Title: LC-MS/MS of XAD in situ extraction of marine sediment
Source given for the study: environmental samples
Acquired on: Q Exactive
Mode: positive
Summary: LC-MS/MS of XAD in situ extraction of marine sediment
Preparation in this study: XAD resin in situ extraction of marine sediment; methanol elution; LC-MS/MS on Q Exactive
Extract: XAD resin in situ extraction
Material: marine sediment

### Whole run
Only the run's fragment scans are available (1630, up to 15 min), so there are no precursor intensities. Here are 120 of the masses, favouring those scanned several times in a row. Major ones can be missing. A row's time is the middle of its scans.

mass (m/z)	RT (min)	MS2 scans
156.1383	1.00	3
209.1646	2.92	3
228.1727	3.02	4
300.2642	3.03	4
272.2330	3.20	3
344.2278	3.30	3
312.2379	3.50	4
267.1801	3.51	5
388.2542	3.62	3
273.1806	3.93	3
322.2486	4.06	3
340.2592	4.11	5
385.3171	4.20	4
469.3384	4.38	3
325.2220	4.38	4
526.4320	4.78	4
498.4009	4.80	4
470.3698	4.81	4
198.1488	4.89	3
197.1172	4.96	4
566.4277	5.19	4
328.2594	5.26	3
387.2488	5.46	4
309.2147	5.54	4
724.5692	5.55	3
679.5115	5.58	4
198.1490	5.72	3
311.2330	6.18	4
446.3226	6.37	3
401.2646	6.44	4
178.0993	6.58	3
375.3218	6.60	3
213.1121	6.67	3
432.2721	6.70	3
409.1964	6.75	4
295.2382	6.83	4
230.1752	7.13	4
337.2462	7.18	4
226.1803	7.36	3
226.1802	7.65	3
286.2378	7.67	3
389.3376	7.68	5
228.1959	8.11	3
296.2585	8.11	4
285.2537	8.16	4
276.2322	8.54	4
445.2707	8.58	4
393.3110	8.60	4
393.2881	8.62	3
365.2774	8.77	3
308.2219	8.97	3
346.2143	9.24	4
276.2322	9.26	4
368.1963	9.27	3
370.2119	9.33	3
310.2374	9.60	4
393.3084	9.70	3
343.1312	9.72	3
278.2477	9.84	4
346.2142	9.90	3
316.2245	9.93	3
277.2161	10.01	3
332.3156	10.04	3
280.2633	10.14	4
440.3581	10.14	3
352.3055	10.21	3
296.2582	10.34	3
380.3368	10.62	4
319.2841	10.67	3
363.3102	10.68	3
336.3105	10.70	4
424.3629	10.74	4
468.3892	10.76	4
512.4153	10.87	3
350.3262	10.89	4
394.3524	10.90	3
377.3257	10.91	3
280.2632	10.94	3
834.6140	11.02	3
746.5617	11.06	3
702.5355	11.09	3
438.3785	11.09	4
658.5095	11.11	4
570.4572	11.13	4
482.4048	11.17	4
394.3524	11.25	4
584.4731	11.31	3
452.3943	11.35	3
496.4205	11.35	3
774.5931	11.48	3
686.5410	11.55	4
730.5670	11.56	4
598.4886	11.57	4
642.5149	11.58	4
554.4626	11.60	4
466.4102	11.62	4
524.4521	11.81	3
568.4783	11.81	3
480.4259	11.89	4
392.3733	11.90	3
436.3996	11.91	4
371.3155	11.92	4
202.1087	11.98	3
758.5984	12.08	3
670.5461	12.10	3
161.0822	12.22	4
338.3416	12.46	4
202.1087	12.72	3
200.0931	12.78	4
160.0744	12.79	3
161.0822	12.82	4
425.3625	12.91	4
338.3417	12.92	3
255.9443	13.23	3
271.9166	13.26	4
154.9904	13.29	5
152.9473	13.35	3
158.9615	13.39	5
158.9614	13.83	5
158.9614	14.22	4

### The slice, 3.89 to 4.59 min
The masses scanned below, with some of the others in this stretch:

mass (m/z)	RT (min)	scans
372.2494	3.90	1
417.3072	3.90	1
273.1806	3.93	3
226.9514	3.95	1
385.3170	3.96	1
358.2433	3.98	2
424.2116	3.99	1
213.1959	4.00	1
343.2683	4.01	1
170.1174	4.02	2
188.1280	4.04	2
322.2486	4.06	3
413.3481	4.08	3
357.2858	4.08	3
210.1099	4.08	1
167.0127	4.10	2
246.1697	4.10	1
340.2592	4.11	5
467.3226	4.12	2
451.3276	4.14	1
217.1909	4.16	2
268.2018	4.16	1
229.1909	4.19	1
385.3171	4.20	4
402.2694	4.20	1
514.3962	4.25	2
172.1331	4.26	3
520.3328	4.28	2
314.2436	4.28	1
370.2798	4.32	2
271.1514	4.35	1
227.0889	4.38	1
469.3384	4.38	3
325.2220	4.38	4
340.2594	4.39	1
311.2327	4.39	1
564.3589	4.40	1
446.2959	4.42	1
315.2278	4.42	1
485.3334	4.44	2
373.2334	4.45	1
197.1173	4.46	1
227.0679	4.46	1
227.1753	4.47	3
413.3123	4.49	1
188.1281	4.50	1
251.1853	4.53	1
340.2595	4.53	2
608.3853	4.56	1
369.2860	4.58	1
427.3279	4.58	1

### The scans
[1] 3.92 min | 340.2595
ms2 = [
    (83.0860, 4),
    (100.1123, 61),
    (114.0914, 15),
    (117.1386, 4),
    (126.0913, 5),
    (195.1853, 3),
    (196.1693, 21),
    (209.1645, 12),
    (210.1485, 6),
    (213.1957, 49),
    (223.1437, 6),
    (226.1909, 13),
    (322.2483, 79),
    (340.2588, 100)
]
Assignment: Ion C18H34N3O3+, likely [M+H]+ of C18H33N3O3; structure open. Class: Lactams.
Possible structures for C18H33N3O3 [M+H]+ (probability): 0.17 O=C1CCCCCNC(=O)CCCCC(=O)NCCCCCCN1 (in silico) | 0.12 O=C1CCCCCNC(=O)CCCCCNC(=O)CCCCCN1 | 0.71 none of these
Fragment ions: 83.0860 C6H11+ | 100.1123 C6H14N+ | 114.0914 C6H12NO+ | 117.1386 C6H17N2+ | 126.0913 C7H12NO+ | 196.1693 C12H22NO+ loss of C6H12N2O2 | 209.1645 C12H21N2O+ loss of C6H13NO2 | 210.1485 C12H20NO2+ loss of C6H14N2O | 213.1957 C12H25N2O+ loss of C6H9NO2 | 223.1437 C12H19N2O2+ loss of C6H15NO | 340.2588 C18H34N3O3+ precursor

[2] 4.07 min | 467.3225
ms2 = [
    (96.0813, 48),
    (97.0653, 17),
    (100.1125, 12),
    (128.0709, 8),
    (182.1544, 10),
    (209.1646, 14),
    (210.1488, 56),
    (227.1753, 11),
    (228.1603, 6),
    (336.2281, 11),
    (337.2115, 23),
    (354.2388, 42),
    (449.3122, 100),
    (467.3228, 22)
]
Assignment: Ion C24H43N4O5+, likely [M+H]+ of C24H42N4O5; structure open. Class: Lactams.
Fragment ions: 96.0813 C6H10N+ | 97.0653 C6H9O+ | 100.1125 C6H14N+ | 128.0709 C6H10NO2+ | 182.1544 C11H20NO+ | 209.1646 C12H21N2O+ | 210.1488 C12H20NO2+ | 227.1753 C12H23N2O2+ | 228.1603 C12H22NO3+ | 336.2281 C18H30N3O3+ loss of C6H13NO2 | 354.2388 C18H32N3O4+ loss of C6H11NO | 449.3122 C24H41N4O4+ loss of H2O | 467.3228 C24H43N4O5+ precursor

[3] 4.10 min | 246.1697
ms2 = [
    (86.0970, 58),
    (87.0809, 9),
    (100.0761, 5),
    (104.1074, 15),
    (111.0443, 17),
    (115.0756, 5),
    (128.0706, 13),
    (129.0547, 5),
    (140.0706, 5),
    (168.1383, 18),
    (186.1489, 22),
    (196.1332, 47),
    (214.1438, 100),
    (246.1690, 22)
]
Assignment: Composition C12H24NO4+; not identified further.
Fragment ions: 86.0970 C5H12N+ loss of C7H12O4 | 87.0809 C5H11O+ loss of C7H13NO3 | 100.0761 C5H10NO+ loss of C7H14O3 | 104.1074 C5H14NO+ loss of C7H10O3 | 111.0443 C6H7O2+ | 115.0756 C6H11O2+ loss of C6H13NO2 | 128.0706 C6H10NO2+ loss of C6H14O2 | 129.0547 C6H9O3+ loss of C6H15NO | 168.1383 C10H18NO+ loss of C2H6O3 | 186.1489 C10H20NO2+ loss of C2H4O2 | 196.1332 C11H18NO2+ | 214.1438 C11H20NO3+ loss of CH4O | 246.1690 C12H24NO4+ precursor

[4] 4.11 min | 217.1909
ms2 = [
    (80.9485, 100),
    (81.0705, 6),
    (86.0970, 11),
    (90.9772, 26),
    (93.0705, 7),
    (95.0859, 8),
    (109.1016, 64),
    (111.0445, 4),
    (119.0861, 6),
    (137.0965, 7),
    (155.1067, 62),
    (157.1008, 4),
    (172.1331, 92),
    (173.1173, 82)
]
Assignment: The ion at 109.1016 would be the monomer if this is a proton-bound dimer. Neutral losses: C2H7N to 172.1331. Low-mass fragments fit 86.0970 C5H12N+.

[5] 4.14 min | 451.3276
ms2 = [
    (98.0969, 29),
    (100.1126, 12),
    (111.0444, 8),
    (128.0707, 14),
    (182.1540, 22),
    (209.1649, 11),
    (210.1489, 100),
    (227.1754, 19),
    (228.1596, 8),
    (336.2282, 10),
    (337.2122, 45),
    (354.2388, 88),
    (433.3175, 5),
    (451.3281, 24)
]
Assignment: Composition C24H43N4O4+; not identified further. Class: Lactams.
Fragment ions: 98.0969 C6H12N+ | 100.1126 C6H14N+ | 111.0444 C6H7O2+ | 128.0707 C6H10NO2+ | 182.1540 C11H20NO+ | 209.1649 C12H21N2O+ | 210.1489 C12H20NO2+ | 227.1754 C12H23N2O2+ | 228.1596 C12H22NO3+ | 336.2282 C18H30N3O3+ loss of C6H13NO | 337.2122 C18H29N2O4+ loss of C6H14N2 | 354.2388 C18H32N3O4+ loss of C6H11N | 433.3175 C24H41N4O3+ loss of H2O | 451.3281 C24H43N4O4+ precursor

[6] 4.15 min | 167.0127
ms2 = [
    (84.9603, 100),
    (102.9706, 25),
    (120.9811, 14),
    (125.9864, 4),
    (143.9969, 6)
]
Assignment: Likely inorganic or metal-containing ion.

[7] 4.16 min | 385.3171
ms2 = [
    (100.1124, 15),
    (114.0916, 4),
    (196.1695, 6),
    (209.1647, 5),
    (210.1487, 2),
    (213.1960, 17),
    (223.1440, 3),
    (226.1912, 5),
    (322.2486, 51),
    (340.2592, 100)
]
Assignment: Neutral losses: C2H7N to 340.2592. Tentative formulas, best first: C20H41N4O3+ 0.74. Top candidate: [M+H]+ of C20H40N4O3. Under C20H41N4O3+: assigned ions: 340.2592 C18H34N3O3+, 322.2486 C18H32N3O2+, 226.1912 C12H24N3O+, 213.1960 C12H25N2O+, 209.1647 C12H21N2O+, 196.1695 C12H22NO+, 114.0916 C6H12NO+, 100.1124 C6H14N+.

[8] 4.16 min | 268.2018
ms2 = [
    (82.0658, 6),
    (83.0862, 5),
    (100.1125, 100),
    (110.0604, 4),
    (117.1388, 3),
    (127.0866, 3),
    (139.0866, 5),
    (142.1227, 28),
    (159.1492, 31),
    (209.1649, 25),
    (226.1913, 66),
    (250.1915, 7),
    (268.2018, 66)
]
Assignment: Ion C14H26N3O2+, likely [M+H]+ of C14H25N3O2; structure open.
Fragment ions: 82.0658 C5H8N+ loss of C9H18N2O2 | 83.0862 C6H11+ loss of C8H15N3O2 | 100.1125 C6H14N+ loss of C8H12N2O2 | 139.0866 C7H11N2O+ loss of C7H15NO | 142.1227 C8H16NO+ loss of C6H10N2O | 159.1492 C8H19N2O+ loss of C6H7NO | 209.1649 C12H21N2O+ loss of C2H5NO | 226.1913 C12H24N3O+ loss of C2H2O | 250.1915 C14H24N3O+ loss of H2O | 268.2018 C14H26N3O2+ precursor

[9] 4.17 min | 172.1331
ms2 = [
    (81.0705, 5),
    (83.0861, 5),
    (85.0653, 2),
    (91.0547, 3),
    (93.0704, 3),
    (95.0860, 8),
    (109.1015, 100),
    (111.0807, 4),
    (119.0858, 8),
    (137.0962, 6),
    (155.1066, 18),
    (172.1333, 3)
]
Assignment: Composition C9H18NO2+; not identified further.
Fragment ions: 81.0705 C6H9+ loss of C3H9NO2 | 83.0861 C6H11+ loss of C3H7NO2 | 95.0860 C7H11+ loss of C2H7NO2 | 109.1015 C8H13+ loss of CH5NO2 | 119.0858 C9H11+ loss of 2 H2O + NH3 | 137.0962 C9H13O+ loss of H2O + NH3 | 155.1066 C9H15O2+ loss of NH3 | 172.1333 C9H18NO2+ precursor

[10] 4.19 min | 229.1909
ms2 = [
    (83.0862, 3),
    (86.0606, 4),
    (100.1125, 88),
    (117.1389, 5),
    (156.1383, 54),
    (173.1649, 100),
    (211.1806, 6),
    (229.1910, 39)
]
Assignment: [M+H]+ of C12H24N2O2, probably N-[6-(propanoylamino)hexyl]propanamide, CCC(=O)NCCCCCCNC(=O)CC. Class: Carboxylic acids and derivatives.
Possible structures for C12H24N2O2 [M+H]+ (probability): 0.74 N-[6-(propanoylamino)hexyl]propanamide, CCC(=O)NCCCCCCNC(=O)CC | 0.26 none of these
Fragment ions: 100.1125 C6H14N+ loss of C6H11NO2 | 117.1389 C6H17N2+ loss of C6H8O2 | 156.1383 C9H18NO+ from *CCCCCCNC(=O)CC | 173.1649 C9H21N2O+ from *NCCCCCCNC(=O)CC | 211.1806 C12H23N2O+ loss of H2O | 229.1910 C12H25N2O2+ precursor

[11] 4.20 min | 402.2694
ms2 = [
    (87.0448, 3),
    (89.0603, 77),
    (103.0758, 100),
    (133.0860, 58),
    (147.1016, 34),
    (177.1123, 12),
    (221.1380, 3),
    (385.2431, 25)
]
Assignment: [M+NH4]+ of C17H36O9, probably COCCOCCOCCOCCOCCOCCOCCOCCO. Class: Organooxygen compounds.
Possible structures for C17H36O9 [M+NH4]+ (probability): 0.77 COCCOCCOCCOCCOCCOCCOCCOCCO | 0.23 none of these
Fragment ions: 89.0603 C4H9O2+ | 103.0758 C5H11O2+ from *CCOCCOC | 133.0860 C6H13O3+ | 147.1016 C7H15O3+ from *CCOCCOCCOC | 177.1123 C8H17O4+ | 385.2431 C17H37O9+ loss of NH3

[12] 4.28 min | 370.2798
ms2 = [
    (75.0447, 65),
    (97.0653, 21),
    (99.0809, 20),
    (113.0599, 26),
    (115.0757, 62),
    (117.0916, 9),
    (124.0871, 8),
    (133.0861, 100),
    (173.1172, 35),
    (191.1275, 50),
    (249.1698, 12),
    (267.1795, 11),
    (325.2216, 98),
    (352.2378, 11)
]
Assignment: Ion C17H40NO7+, likely [M+NH4]+ of C17H36O7; structure open.
Fragment ions: 75.0447 C3H7O2+ | 97.0653 C6H9O+ | 99.0809 C6H11O+ | 113.0599 C6H9O2+ | 115.0757 C6H11O2+ | 117.0916 C6H13O2+ | 133.0861 C6H13O3+ | 173.1172 C9H17O3+ | 191.1275 C9H19O4+

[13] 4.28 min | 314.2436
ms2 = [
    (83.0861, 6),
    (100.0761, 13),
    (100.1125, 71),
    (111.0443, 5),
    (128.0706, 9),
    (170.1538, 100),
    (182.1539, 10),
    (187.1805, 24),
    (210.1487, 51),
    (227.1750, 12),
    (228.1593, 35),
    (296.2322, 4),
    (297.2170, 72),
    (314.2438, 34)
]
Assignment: Ion C16H32N3O3+, likely [M+H]+ of C16H31N3O3; structure open. Class: Fatty Acyls.
Fragment ions: 83.0861 C6H11+ | 100.0761 C5H10NO+ | 100.1125 C6H14N+ | 111.0443 C6H7O2+ | 128.0706 C6H10NO2+ loss of C10H22N2O | 170.1538 C10H20NO+ loss of C6H12N2O2 | 182.1539 C11H20NO+ loss of C5H12N2O2 | 187.1805 C10H23N2O+ loss of C6H9NO2 | 210.1487 C12H20NO2+ loss of C4H12N2O | 227.1750 C12H23N2O2+ loss of C4H9NO | 228.1593 C12H22NO3+ loss of C4H10N2 | 297.2170 C16H29N2O3+ loss of NH3 | 314.2438 C16H32N3O3+ precursor

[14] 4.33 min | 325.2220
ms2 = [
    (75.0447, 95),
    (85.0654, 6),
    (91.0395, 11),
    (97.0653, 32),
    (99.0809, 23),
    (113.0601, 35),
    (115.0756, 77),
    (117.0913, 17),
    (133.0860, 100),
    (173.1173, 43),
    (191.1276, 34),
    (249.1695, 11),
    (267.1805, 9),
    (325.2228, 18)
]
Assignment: Ion C15H33O7+, likely [M+H]+ of C15H32O7; structure open.
Possible structures for C15H32O7 [M+H]+ (probability): 0.12 CC(O)COCC(COCC(C)OCC(C)O)OCC(C)O | 0.05 CC(O)COC(C)COCC(O)COC(C)COC(C)CO | 0.83 none of these
Fragment ions: 75.0447 C3H7O2+ | 85.0654 C5H9O+ | 91.0395 C3H7O3+ | 97.0653 C6H9O+ | 99.0809 C6H11O+ | 113.0601 C6H9O2+ | 115.0756 C6H11O2+ | 117.0913 C6H13O2+ | 133.0860 C6H13O3+ loss of C9H20O4 | 173.1173 C9H17O3+ | 191.1276 C9H19O4+ loss of C6H14O3 | 249.1695 C12H25O5+ loss of C3H8O2 | 267.1805 C12H27O6+ loss of C3H6O | 325.2228 C15H33O7+ precursor

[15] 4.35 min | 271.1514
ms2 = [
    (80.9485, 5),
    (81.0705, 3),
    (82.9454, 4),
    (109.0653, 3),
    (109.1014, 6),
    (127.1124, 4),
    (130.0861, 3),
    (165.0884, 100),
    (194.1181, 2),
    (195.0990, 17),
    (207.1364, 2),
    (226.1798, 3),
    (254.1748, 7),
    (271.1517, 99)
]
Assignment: Low-mass fragments fit 109.1014 C8H13+.

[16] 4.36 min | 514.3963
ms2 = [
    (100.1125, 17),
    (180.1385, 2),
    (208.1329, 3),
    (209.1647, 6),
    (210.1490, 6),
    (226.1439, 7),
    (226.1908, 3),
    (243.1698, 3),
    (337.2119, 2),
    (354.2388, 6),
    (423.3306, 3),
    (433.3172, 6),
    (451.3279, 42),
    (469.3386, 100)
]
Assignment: Neutral losses: C2H7N to 469.3386. Low-mass fragments fit 100.1125 C6H14N+.

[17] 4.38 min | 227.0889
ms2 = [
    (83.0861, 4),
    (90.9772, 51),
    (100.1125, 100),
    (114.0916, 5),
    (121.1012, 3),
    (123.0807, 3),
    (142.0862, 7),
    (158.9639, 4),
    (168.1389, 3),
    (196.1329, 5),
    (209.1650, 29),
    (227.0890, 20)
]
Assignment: Unassigned.

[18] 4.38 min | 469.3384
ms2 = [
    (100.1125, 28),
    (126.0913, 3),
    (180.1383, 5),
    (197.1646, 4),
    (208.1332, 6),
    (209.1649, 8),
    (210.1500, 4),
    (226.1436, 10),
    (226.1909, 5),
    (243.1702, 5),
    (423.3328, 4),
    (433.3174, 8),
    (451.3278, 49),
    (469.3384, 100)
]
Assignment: Composition C24H45N4O5+; not identified further. Class: Lactams.
Fragment ions: 100.1125 C6H14N+ | 126.0913 C7H12NO+ | 180.1383 C11H18NO+ | 197.1646 C11H21N2O+ | 208.1332 C12H18NO2+ | 209.1649 C12H21N2O+ | 210.1500 C12H20NO2+ | 226.1436 C12H20NO3+ | 243.1702 C12H23N2O3+ | 423.3328 C23H43N4O3+ loss of CH2O2 | 433.3174 C24H41N4O3+ loss of 2 H2O | 451.3278 C24H43N4O4+ loss of H2O | 469.3384 C24H45N4O5+ precursor

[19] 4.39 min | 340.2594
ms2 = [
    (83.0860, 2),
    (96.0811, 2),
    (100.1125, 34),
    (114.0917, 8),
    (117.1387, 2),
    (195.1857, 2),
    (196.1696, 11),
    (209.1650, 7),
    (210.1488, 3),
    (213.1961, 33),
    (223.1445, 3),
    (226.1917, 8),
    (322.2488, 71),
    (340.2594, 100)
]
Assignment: Composition C18H34N3O3+; not identified further. Class: Lactams.
Fragment ions: 100.1125 C6H14N+ | 114.0917 C6H12NO+ | 196.1696 C12H22NO+ loss of C6H12N2O2 | 209.1650 C12H21N2O+ loss of C6H13NO2 | 210.1488 C12H20NO2+ loss of C6H14N2O | 213.1961 C12H25N2O+ loss of C6H9NO2 | 223.1445 C12H19N2O2+ loss of C6H15NO | 226.1917 C12H24N3O+ loss of C6H10O2 | 322.2488 C18H32N3O2+ loss of H2O | 340.2594 C18H34N3O3+ precursor

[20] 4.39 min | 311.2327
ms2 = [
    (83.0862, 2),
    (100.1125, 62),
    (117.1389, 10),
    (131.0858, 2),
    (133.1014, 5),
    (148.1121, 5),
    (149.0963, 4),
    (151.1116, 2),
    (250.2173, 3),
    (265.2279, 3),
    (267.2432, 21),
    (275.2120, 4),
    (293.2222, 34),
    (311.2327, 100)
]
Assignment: Composition C17H31N2O3+; not identified further.
Fragment ions: 100.1125 C6H14N+ | 117.1389 C6H17N2+ loss of C11H14O3 | 133.1014 C10H13+ loss of C7H18N2O3 | 148.1121 C10H14N+ loss of C7H17NO3 | 149.0963 C10H13O+ loss of C7H18N2O2 | 250.2173 C16H28NO+ loss of CH3NO2 | 265.2279 C16H29N2O+ loss of CH2O2 | 267.2432 C16H31N2O+ loss of CO2 | 275.2120 C17H27N2O+ loss of 2 H2O | 293.2222 C17H29N2O2+ loss of H2O | 311.2327 C17H31N2O3+ precursor

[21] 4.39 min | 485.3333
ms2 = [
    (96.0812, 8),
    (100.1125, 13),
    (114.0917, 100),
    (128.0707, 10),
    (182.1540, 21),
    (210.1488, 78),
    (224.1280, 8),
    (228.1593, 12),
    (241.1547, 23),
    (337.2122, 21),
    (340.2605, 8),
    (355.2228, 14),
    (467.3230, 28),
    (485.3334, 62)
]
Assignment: Ion C24H45N4O6+, likely [M+H]+ of C24H44N4O6; structure open.
Fragment ions: 96.0812 C6H10N+ | 100.1125 C6H14N+ | 114.0917 C6H12NO+ | 128.0707 C6H10NO2+ | 182.1540 C11H20NO+ | 210.1488 C12H20NO2+ | 224.1280 C12H18NO3+ | 228.1593 C12H22NO3+ | 241.1547 C12H21N2O3+ | 337.2122 C18H29N2O4+ loss of C6H16N2O2 | 340.2605 C18H34N3O3+ loss of C6H11NO3 | 355.2228 C18H31N2O5+ loss of C6H14N2O | 467.3230 C24H43N4O5+ loss of H2O | 485.3334 C24H45N4O6+ precursor

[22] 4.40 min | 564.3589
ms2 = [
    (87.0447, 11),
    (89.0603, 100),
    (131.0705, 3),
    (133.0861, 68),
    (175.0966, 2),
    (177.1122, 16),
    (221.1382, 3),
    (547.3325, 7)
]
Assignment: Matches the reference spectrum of dodecaethylene glycol. Formula C24H50O13, ion [M+NH4]+, structure C(O)COCCOCCOCCOCCOCCOCCOCCOCCOCCOCCOCCO. Belongs to Organic oxygen compounds > Organooxygen compounds.
Fragment ions: 87.0447 C4H7O2+ | 89.0603 C4H9O2+ from *CCOCCO | 131.0705 C6H11O3+ | 133.0861 C6H13O3+ from *CCOCCOCCO | 175.0966 C8H15O4+ | 177.1122 C8H17O4+ from *CCOCCOCCOCCO | 221.1382 C10H21O5+ from *CCOCCOCCOCCOCCO | 547.3325 C24H51O13+ loss of NH3

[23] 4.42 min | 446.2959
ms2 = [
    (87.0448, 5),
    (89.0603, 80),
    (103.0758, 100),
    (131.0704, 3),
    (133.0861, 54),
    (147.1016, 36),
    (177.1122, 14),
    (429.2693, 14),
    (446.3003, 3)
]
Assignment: Ion C19H44NO10+, likely [M+NH4]+ of C19H40O10; structure open. Class: Organooxygen compounds.
Possible structures for C19H40O10 [M+NH4]+ (probability): 0.50 nonaethylene glycol monomethyl ether, COCCOCCOCCOCCOCCOCCOCCOCCOCCO | 0.50 none of these
Fragment ions: 87.0448 C4H7O2+ | 89.0603 C4H9O2+ | 103.0758 C5H11O2+ | 133.0861 C6H13O3+ | 147.1016 C7H15O3+ | 177.1122 C8H17O4+ | 429.2693 C19H41O10+ loss of NH3 | 446.3003 C19H44NO10+ precursor

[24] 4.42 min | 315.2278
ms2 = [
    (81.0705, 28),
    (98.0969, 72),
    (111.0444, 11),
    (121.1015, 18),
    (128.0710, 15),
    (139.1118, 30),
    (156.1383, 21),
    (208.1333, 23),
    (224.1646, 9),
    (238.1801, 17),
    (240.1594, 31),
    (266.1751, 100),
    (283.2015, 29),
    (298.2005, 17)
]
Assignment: Best ion formula, uncertain: C16H31N2O4+.
Fragment ions: 81.0705 C6H9+ | 98.0969 C6H12N+ | 111.0444 C6H7O2+ | 121.1015 C9H13+ loss of C7H18N2O4 | 128.0710 C6H10NO2+ loss of C10H21NO2 | 139.1118 C9H15O+ loss of C7H16N2O3 | 156.1383 C9H18NO+ loss of C7H13NO3 | 224.1646 C13H22NO2+ loss of C3H9NO2 | 238.1801 C14H24NO2+ loss of C2H7NO2 | 240.1594 C13H22NO3+ loss of C3H9NO | 266.1751 C15H24NO3+ | 283.2015 C15H27N2O3+ loss of CH4O

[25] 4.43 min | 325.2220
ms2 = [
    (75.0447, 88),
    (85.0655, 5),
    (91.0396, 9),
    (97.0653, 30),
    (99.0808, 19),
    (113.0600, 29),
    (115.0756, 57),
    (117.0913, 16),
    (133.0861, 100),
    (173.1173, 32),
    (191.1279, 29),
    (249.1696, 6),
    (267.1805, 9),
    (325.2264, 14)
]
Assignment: Ion C15H33O7+, likely [M+H]+ of C15H32O7; structure open.
Possible structures for C15H32O7 [M+H]+ (probability): 0.12 CC(O)COCC(COCC(C)OCC(C)O)OCC(C)O | 0.05 CC(O)COC(C)COCC(O)COC(C)COC(C)CO | 0.83 none of these
Fragment ions: 75.0447 C3H7O2+ | 85.0655 C5H9O+ | 91.0396 C3H7O3+ | 97.0653 C6H9O+ | 99.0808 C6H11O+ | 113.0600 C6H9O2+ | 115.0756 C6H11O2+ | 117.0913 C6H13O2+ | 133.0861 C6H13O3+ loss of C9H20O4 | 173.1173 C9H17O3+ | 191.1279 C9H19O4+ loss of C6H14O3 | 249.1696 C12H25O5+ loss of C3H8O2 | 267.1805 C12H27O6+ loss of C3H6O | 325.2264 C15H33O7+ precursor

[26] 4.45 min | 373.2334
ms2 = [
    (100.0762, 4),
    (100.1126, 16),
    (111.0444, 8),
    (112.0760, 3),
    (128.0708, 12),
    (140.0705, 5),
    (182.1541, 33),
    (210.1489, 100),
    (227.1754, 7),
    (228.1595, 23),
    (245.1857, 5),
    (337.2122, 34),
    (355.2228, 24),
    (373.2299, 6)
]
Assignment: [M+H]+ of C18H32N2O6; a weak lead is O=C(O)CCCCC(=O)NCCCCCCNC(=O)CCCCC(=O)O or something close to it. Class: Carboxylic acids and derivatives.
Possible structures for C18H32N2O6 [M+H]+ (probability): 0.25 O=C(O)CCCCC(=O)NCCCCCCNC(=O)CCCCC(=O)O | 0.75 none of these
Fragment ions: 100.1126 C6H14N+ | 111.0444 C6H7O2+ | 128.0708 C6H10NO2+ | 140.0705 C7H10NO2+ | 182.1541 C11H20NO+ loss of C7H13NO5 | 210.1489 C12H20NO2+ loss of C6H13NO4 | 227.1754 C12H23N2O2+ loss of C6H10O4 | 228.1595 C12H22NO3+ loss of C6H11NO3 | 245.1857 C12H25N2O3+ loss of C6H8O3 | 337.2122 C18H29N2O4+ loss of 2 H2O | 355.2228 C18H31N2O5+ loss of H2O | 373.2299 C18H33N2O6+ precursor

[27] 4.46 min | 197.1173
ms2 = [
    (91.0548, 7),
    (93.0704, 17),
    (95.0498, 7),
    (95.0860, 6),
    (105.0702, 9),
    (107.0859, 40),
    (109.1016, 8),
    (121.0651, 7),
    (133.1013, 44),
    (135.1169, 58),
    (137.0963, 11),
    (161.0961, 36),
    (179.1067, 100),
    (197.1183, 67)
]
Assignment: [M+H]+, C11H16O3, CC1(C)CC(O)CC2(C)OC(=O)C=C12, Loliolide [level 2]. Compound class: Organoheterocyclic compounds > Benzofurans.
Fragment ions: 91.0548 C7H7+ loss of C4H10O3 | 93.0704 C7H9+ loss of C4H8O3 | 95.0498 C6H7O+ loss of C5H10O2 | 95.0860 C7H11+ loss of C4H6O3 | 105.0702 C8H9+ loss of C3H8O3 | 107.0859 C8H11+ loss of C3H6O3 | 109.1016 C8H13+ loss of C3H4O3 | 121.0651 C8H9O+ loss of C3H8O2 | 133.1013 C10H13+ loss of CH2O2 + H2O | 135.1169 C10H15+ loss of CH2O3 | 137.0963 C9H13O+ loss of C2H4O2 | 161.0961 C11H13O+ loss of 2 H2O | 179.1067 C11H15O2+ loss of H2O | 197.1183 C11H17O3+ precursor

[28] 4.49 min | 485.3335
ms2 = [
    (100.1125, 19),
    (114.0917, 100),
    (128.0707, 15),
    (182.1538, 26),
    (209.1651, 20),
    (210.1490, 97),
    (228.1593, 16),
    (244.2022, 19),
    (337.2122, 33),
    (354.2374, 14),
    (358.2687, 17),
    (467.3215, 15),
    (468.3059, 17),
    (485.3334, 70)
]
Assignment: Ion C24H45N4O6+, likely [M+H]+ of C24H44N4O6; structure open. Class: Fatty Acyls.
Fragment ions: 100.1125 C6H14N+ | 114.0917 C6H12NO+ | 128.0707 C6H10NO2+ | 182.1538 C11H20NO+ | 209.1651 C12H21N2O+ | 210.1490 C12H20NO2+ | 228.1593 C12H22NO3+ | 244.2022 C12H26N3O2+ | 337.2122 C18H29N2O4+ loss of C6H16N2O2 | 485.3334 C24H45N4O6+ precursor

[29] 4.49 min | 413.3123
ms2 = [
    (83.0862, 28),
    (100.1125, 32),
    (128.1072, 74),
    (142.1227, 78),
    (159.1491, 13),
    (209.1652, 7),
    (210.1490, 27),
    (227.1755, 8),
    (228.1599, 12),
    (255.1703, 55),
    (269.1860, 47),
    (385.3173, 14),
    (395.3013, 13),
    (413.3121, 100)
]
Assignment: Ion C21H41N4O4+, likely [M+H]+ of C21H40N4O4; structure open.
Possible structures for C21H40N4O4 [M+H]+ (probability): 0.12 CC(=O)NCCCCCCNC(=O)CCCCC(=O)NCCCCCCNC=O (in silico) | 0.88 none of these
Fragment ions: 83.0862 C6H11+ | 100.1125 C6H14N+ | 128.1072 C7H14NO+ | 142.1227 C8H16NO+ | 159.1491 C8H19N2O+ | 209.1652 C12H21N2O+ | 210.1490 C12H20NO2+ | 227.1755 C12H23N2O2+ loss of C9H18N2O2 | 228.1599 C12H22NO3+ loss of C9H19N3O | 255.1703 C13H23N2O3+ loss of C8H18N2O | 269.1860 C14H25N2O3+ loss of C7H16N2O | 385.3173 C20H41N4O3+ loss of CO | 395.3013 C21H39N4O3+ loss of H2O | 413.3121 C21H41N4O4+ precursor

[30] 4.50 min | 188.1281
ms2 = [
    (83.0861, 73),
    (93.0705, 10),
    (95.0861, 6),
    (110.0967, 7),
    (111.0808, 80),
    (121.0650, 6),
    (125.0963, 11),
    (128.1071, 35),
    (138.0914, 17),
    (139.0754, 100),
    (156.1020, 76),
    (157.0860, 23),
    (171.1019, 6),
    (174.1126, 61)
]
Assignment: Ion C9H18NO3+, likely [M+H]+ of C9H17NO3; structure open. Class: Fatty Acyls.
Possible structures for C9H17NO3 [M+H]+ (probability): 0.35 methyl 8-amino-8-oxooctanoate, COC(=O)CCCCCCC(N)=O | 0.04 9-amino-9-oxononanoic acid, NC(=O)CCCCCCCC(=O)O | 0.61 none of these
Fragment ions: 83.0861 C6H11+ loss of C3H7NO3 | 93.0705 C7H9+ | 95.0861 C7H11+ loss of C2H7NO3 | 110.0967 C7H12N+ loss of C2H6O3 | 111.0808 C7H11O+ loss of C2H7NO2 | 121.0650 C8H9O+ | 125.0963 C8H13O+ loss of CH5NO2 | 128.1071 C7H14NO+ loss of C2H4O2 | 138.0914 C8H12NO+ | 139.0754 C8H11O2+ | 156.1020 C8H14NO2+ loss of CH4O | 157.0860 C8H13O3+ loss of CH5N | 171.1019 C9H15O3+ loss of NH3 | 174.1126 C8H16NO3+ loss of CH2

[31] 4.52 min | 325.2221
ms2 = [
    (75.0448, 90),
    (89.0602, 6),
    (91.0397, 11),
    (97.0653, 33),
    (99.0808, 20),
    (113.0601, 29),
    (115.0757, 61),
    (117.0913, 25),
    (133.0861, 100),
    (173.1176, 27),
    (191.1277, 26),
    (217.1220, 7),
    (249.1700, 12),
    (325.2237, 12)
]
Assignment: Ion C15H33O7+, likely [M+H]+ of C15H32O7; structure open.
Possible structures for C15H32O7 [M+H]+ (probability): 0.12 CC(O)COCC(COCC(C)OCC(C)O)OCC(C)O | 0.05 CC(O)COC(C)COCC(O)COC(C)COC(C)CO | 0.83 none of these
Fragment ions: 75.0448 C3H7O2+ | 89.0602 C4H9O2+ | 91.0397 C3H7O3+ | 97.0653 C6H9O+ | 99.0808 C6H11O+ | 113.0601 C6H9O2+ | 115.0757 C6H11O2+ | 117.0913 C6H13O2+ | 133.0861 C6H13O3+ loss of C9H20O4 | 173.1176 C9H17O3+ | 191.1277 C9H19O4+ loss of C6H14O3 | 249.1700 C12H25O5+ loss of C3H8O2 | 325.2237 C15H33O7+ precursor

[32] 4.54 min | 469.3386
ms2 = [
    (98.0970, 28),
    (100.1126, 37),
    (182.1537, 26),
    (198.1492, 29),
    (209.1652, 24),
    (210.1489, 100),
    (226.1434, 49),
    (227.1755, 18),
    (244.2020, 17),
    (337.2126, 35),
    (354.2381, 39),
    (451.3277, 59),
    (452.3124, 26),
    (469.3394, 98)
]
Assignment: Ion C24H45N4O5+, likely [M+H]+ of C24H44N4O5; structure open. Class: Fatty Acyls.
Fragment ions: 98.0970 C6H12N+ | 100.1126 C6H14N+ | 182.1537 C11H20NO+ | 198.1492 C11H20NO2+ | 209.1652 C12H21N2O+ | 210.1489 C12H20NO2+ | 226.1434 C12H20NO3+ | 227.1755 C12H23N2O2+ | 244.2020 C12H26N3O2+ | 337.2126 C18H29N2O4+ loss of C6H16N2O | 451.3277 C24H43N4O4+ loss of H2O | 452.3124 C24H42N3O5+ loss of NH3 | 469.3394 C24H45N4O5+ precursor

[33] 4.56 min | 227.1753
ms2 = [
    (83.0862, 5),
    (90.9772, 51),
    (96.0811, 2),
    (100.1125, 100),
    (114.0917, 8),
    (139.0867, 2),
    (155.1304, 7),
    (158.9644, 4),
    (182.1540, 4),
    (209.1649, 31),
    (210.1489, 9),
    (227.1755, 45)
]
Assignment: [M+H]+ of C12H22N2O2; best candidate, uncertain: 1,8-diazacyclotetradecane-2,7-dione, O=C1CCCCC(=O)NCCCCCCN1.
Possible structures for C12H22N2O2 [M+H]+ (probability): 0.51 1,8-diazacyclotetradecane-2,7-dione, O=C1CCCCC(=O)NCCCCCCN1 | 0.49 none of these
Fragment ions: 83.0862 C6H11+ loss of C6H12N2O2 | 100.1125 C6H14N+ loss of C6H9NO2 | 114.0917 C6H12NO+ loss of C6H11NO | 209.1649 C12H21N2O+ loss of H2O | 210.1489 C12H20NO2+ loss of NH3 | 227.1755 C12H23N2O2+ precursor

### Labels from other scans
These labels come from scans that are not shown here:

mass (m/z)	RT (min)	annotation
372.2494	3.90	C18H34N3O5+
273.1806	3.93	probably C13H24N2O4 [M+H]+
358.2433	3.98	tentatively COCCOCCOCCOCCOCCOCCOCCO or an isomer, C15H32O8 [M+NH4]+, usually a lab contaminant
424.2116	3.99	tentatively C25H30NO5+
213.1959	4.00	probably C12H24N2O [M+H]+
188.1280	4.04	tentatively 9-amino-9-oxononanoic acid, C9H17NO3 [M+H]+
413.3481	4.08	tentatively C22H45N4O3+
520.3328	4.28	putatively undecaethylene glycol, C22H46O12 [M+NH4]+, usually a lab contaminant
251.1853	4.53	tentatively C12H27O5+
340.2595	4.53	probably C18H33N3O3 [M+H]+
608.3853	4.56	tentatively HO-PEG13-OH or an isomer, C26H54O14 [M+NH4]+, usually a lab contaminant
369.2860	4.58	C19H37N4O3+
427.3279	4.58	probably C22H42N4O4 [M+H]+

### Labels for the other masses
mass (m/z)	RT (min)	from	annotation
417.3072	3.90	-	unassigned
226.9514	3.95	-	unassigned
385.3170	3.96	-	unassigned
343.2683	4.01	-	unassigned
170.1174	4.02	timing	probably [M+H-H2O]+ of the molecule that gives 188.1280 (tentatively 9-amino-9-oxononanoic acid)
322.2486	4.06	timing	probably [M+H-H2O]+ of the molecule that gives 340.2592 (C18H33N3O3)
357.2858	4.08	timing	probably [M+NH4]+ of the molecule that gives 340.2592 (C18H33N3O3)
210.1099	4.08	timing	probably [M+Na]+ of the molecule that gives 188.1280 (tentatively 9-amino-9-oxononanoic acid)
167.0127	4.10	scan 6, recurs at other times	probably an inorganic or metal-containing ion (perhaps background, or a peak's tail)
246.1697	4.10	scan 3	C12H24NO4+
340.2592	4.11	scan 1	probably C18H33N3O3 [M+H]+
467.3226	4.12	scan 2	probably C24H42N4O5 [M+H]+
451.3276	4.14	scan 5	C24H43N4O4+
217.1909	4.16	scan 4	unassigned
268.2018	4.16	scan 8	probably C14H25N3O2 [M+H]+
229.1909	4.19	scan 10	likely N-[6-(propanoylamino)hexyl]propanamide, C12H24N2O2 [M+H]+
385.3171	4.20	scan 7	unassigned
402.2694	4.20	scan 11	likely COCCOCCOCCOCCOCCOCCOCCOCCO, C17H36O9 [M+NH4]+, usually a lab contaminant
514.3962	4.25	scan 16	unassigned
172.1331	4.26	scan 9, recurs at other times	C9H18NO2+ (perhaps background, or a peak's tail)
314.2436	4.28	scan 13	probably C16H31N3O3 [M+H]+
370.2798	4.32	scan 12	probably C17H36O7 [M+NH4]+
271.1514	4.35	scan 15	unassigned
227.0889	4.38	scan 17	unassigned
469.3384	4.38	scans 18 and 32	probably C24H44N4O5 [M+H]+
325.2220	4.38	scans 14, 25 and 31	probably C15H32O7 [M+H]+
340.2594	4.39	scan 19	C18H34N3O3+
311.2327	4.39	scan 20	C17H31N2O3+
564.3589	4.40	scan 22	putatively dodecaethylene glycol, C24H50O13 [M+NH4]+, usually a lab contaminant
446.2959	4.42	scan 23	probably C19H40O10 [M+NH4]+, in a PEG-type series, so probably a contaminant
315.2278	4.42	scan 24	tentatively C16H31N2O4+
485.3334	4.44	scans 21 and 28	probably C24H44N4O6 [M+H]+
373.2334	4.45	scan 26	tentatively O=C(O)CCCCC(=O)NCCCCCCNC(=O)CCCCC(=O)O or an isomer, C18H32N2O6 [M+H]+, usually a lab contaminant
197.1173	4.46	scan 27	putatively Loliolide, C11H16O3 [M+H]+
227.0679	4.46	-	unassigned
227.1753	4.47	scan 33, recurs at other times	tentatively 1,8-diazacyclotetradecane-2,7-dione, C12H22N2O2 [M+H]+, usually a lab contaminant (perhaps background, or a peak's tail)
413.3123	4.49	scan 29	probably C21H40N4O4 [M+H]+
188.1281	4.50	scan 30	probably C9H17NO3 [M+H]+

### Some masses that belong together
- At 4.04 min, 3 masses probably come from one molecule, tentatively 9-amino-9-oxononanoic acid (C9H17NO3): 188.1280 [M+H]+, 210.1099 [M+Na]+ and 170.1174 [M+H-H2O]+.
- At 4.11 min, 3 masses probably come from one molecule, C18H33N3O3: 340.2592 [M+H]+, 357.2858 [M+NH4]+ and 322.2486 [M+H-H2O]+.